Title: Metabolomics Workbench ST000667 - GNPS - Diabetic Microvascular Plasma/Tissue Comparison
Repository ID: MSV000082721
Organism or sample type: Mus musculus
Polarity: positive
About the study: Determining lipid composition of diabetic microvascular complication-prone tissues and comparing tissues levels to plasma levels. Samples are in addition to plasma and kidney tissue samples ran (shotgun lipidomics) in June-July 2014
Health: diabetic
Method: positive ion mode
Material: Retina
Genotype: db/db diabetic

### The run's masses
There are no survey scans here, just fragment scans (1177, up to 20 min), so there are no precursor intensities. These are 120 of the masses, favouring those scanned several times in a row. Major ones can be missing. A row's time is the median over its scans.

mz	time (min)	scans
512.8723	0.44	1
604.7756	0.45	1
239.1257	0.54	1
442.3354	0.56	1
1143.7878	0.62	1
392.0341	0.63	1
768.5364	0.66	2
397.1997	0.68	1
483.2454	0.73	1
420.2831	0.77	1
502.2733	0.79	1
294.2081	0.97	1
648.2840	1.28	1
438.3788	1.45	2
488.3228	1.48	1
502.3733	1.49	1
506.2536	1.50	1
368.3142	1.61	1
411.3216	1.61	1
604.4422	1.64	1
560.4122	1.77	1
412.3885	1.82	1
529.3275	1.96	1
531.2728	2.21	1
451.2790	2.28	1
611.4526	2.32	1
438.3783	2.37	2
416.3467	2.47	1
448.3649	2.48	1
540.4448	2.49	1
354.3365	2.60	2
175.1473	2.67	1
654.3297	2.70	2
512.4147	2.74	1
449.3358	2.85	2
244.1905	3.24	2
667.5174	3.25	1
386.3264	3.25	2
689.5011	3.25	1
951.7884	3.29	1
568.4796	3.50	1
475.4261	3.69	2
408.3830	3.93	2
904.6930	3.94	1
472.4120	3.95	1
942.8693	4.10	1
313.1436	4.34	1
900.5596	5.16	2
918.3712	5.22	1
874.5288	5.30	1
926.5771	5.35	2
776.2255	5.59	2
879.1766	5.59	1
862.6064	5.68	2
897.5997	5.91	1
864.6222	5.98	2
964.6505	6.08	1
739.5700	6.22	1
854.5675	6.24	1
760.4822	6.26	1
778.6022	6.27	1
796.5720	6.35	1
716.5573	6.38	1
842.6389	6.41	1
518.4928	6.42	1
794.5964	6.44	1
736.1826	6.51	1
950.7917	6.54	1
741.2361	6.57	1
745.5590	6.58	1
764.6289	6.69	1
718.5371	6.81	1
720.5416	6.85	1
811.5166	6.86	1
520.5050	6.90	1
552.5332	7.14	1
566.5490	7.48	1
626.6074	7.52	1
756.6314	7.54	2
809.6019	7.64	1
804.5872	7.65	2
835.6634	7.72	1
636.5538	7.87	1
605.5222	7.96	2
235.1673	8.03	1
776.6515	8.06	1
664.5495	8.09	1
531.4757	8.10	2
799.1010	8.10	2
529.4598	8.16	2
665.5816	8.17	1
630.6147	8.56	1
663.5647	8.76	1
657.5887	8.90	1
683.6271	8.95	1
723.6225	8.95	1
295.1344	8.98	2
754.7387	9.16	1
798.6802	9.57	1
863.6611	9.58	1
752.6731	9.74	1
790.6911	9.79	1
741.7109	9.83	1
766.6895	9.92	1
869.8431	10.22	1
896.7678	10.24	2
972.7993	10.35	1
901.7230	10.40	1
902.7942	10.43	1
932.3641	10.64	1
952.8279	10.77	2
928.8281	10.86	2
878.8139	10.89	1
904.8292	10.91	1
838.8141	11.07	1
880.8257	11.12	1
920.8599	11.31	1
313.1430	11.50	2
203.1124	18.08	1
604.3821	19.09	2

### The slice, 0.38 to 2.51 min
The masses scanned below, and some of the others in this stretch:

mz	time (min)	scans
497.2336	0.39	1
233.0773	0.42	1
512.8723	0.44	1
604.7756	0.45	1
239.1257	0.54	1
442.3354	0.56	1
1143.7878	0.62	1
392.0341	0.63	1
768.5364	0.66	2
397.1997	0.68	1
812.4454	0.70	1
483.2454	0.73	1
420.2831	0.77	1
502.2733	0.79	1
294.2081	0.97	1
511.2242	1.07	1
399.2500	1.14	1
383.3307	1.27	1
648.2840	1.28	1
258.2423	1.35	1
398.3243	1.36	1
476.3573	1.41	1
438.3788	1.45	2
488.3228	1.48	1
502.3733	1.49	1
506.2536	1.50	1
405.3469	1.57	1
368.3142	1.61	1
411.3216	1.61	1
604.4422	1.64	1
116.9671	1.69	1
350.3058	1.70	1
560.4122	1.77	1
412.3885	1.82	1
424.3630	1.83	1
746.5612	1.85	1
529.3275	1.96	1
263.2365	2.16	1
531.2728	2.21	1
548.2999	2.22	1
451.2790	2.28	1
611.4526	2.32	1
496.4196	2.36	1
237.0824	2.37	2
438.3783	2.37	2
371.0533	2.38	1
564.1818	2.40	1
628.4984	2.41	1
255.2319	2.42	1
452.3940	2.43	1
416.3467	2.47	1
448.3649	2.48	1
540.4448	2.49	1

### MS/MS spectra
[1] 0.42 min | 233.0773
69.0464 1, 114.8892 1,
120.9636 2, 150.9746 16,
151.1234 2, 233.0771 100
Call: Composition C11H14NaO4+; not identified further. This ion alone may not settle the call.

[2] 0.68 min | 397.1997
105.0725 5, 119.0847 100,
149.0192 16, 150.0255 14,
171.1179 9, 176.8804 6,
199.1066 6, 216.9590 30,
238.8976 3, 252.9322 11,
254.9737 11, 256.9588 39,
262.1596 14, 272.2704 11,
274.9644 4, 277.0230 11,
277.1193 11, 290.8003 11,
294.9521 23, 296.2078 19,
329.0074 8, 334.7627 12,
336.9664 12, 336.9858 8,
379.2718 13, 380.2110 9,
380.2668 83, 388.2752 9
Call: Tentative composition C24H29O5+.

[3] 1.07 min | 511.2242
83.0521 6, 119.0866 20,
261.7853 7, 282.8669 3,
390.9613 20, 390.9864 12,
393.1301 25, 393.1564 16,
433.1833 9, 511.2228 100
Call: Tentative composition C29H36O6P+. This ion alone may not settle the call.

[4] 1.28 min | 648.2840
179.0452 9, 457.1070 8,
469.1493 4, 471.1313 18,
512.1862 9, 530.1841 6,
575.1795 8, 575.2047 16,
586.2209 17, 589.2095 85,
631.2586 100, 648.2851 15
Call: Precursor loses NH3 to 631.2586, C3H9N to 589.2095.

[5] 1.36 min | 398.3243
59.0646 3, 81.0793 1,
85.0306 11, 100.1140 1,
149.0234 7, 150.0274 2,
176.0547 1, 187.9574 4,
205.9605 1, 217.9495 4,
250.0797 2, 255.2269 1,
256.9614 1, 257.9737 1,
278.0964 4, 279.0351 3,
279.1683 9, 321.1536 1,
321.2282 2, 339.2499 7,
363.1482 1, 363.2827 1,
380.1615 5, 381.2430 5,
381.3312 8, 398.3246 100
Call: Tentative composition C23H44NO4+. This scan alone may not settle the call.

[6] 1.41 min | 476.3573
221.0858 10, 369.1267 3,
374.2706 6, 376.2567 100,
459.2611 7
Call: Tentative composition C23H51NNaO7+. This ion alone may not settle the call.

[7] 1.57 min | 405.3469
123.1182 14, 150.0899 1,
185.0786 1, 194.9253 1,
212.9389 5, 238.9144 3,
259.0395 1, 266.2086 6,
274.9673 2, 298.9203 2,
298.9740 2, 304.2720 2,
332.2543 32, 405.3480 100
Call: Tentative composition C25H45N2O2+. This scan alone may not settle the call.

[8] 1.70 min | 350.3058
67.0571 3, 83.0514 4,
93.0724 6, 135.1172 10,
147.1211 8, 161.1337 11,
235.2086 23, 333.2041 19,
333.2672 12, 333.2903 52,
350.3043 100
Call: Tentative composition C22H40NO2+. This scan alone may not settle the call.

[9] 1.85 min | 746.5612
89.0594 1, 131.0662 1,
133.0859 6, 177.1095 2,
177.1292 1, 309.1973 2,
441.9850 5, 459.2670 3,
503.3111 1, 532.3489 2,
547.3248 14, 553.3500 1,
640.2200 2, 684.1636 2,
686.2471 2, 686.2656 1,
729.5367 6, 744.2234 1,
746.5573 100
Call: Precursor loses NH3 to 729.5367. Small ions: 89.0594 C4H9O2+.

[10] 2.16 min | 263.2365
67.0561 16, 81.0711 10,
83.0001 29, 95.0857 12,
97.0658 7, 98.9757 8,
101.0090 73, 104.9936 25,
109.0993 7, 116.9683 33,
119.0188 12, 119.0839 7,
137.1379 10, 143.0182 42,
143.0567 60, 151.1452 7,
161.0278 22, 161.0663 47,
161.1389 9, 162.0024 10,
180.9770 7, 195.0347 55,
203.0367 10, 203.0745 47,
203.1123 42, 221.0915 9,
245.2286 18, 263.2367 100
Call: Composition C18H31O+; not identified further. This scan alone may not settle the call. Some main peaks are unassigned, so the spectrum may be mixed.

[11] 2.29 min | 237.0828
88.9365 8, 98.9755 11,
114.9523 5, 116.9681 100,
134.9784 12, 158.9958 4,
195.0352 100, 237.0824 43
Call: Reads as inorganic or metal-containing ion.

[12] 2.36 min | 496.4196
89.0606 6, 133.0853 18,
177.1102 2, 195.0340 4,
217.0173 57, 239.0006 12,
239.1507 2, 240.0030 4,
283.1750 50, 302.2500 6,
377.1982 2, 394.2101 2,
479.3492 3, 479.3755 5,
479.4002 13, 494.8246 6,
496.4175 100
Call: Tentative composition C26H58NO7+. This scan alone may not settle the call.

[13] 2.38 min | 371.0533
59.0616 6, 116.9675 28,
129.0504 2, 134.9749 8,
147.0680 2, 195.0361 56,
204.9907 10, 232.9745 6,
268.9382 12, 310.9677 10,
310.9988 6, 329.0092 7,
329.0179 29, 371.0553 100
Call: Reads as metal adduct ion. This scan alone may not settle the call.

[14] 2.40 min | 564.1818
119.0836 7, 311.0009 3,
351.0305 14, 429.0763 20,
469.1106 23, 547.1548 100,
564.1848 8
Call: Precursor loses NH3 to 547.1548.

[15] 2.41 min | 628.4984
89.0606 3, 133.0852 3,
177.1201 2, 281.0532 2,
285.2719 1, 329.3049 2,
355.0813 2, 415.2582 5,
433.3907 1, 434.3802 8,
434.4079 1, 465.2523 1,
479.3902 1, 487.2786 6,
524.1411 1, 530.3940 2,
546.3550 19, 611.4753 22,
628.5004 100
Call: Tentative composition C32H70NO10+. This scan alone may not settle the call.

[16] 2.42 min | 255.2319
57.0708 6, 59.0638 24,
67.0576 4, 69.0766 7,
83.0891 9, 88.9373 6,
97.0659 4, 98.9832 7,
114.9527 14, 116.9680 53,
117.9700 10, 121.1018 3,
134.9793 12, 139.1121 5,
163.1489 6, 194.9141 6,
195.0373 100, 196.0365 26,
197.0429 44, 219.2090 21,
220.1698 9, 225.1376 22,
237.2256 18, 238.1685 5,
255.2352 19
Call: Tentative composition C16H31O2+. This scan alone may not settle the call. Some main peaks are unassigned, so the spectrum may be mixed.

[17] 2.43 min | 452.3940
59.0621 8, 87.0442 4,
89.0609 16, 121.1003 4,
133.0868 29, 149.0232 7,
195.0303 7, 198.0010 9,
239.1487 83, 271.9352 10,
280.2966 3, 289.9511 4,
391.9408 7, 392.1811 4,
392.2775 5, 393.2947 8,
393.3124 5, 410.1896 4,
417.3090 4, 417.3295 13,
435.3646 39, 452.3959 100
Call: Tentative composition C24H54NO6+. This scan alone may not settle the call.
Peak assignments:
- m/z 87.0442 C4H7O2+
- m/z 121.1003 C9H13+
- m/z 239.1487 C10H23O6+
- m/z 452.3959 precursor
Candidates for C24H50O6 [M+NH4]+, with the chance of each:
- CCCCCCCCCCCCCCOCCOCCOCCOCCOCCO, p=0.34
- something else, p=0.66

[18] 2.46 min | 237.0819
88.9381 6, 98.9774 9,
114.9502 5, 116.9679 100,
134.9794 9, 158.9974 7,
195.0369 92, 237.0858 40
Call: Reads as inorganic or metal-containing ion.

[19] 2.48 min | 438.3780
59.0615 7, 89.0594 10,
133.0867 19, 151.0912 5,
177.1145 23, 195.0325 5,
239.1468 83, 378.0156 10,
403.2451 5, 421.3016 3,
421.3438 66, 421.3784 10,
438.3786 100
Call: Composition C23H52NO6+; not identified further. This scan alone may not settle the call.

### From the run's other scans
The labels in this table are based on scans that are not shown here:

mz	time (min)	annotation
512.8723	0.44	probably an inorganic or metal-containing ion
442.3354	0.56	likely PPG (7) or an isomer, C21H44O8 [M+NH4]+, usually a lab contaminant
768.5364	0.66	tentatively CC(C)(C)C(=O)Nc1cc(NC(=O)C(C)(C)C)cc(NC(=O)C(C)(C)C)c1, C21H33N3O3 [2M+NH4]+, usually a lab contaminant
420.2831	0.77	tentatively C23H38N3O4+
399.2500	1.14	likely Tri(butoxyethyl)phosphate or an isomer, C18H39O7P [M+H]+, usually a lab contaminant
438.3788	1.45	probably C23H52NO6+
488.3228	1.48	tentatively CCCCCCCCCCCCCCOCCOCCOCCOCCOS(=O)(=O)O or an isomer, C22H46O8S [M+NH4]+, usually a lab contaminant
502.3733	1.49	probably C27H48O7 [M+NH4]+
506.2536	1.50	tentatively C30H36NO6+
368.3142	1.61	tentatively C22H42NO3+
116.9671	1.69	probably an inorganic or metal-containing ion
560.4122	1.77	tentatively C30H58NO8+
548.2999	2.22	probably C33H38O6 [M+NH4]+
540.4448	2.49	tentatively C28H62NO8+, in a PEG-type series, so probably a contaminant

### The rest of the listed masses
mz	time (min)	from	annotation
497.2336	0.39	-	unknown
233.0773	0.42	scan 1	probably C11H14NaO4+
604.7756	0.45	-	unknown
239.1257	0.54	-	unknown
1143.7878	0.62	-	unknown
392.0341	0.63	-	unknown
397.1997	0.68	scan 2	tentatively C24H29O5+
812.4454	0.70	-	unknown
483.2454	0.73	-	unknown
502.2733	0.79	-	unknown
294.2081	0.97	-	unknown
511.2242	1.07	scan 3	tentatively C29H36O6P+
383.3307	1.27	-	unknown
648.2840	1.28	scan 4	unknown
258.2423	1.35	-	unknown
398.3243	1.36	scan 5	tentatively C23H44NO4+
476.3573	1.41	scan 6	tentatively C23H51NNaO7+
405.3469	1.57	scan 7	tentatively C25H45N2O2+
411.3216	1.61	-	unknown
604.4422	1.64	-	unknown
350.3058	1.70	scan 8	tentatively C22H40NO2+
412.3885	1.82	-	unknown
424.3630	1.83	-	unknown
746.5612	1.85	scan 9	unknown
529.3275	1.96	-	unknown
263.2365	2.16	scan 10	probably C18H31O+ (the spectrum may be mixed)
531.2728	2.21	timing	probably [M+H]+ of the molecule that gives 548.2999 (C33H38O6)
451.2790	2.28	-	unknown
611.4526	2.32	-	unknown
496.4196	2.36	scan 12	tentatively C26H58NO7+, in a PEG-type series, so probably a contaminant
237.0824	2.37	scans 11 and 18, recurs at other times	probably an inorganic or metal-containing ion (perhaps background, or a peak's tail)
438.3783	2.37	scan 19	probably C23H52NO6+
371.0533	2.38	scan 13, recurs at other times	probably a metal adduct ion (perhaps background, or a peak's tail)
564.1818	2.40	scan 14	unknown
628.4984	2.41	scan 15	tentatively C32H70NO10+, in a PEG-type series, so probably a contaminant
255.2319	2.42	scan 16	tentatively C16H31O2+ (the spectrum may be mixed)
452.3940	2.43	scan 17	tentatively C24H54NO6+, in a PEG-type series, so probably a contaminant
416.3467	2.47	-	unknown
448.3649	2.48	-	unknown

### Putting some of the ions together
- At 2.22 min, 2 masses probably come from one molecule, C33H38O6: 548.2999 [M+NH4]+ and 531.2728 [M+H]+.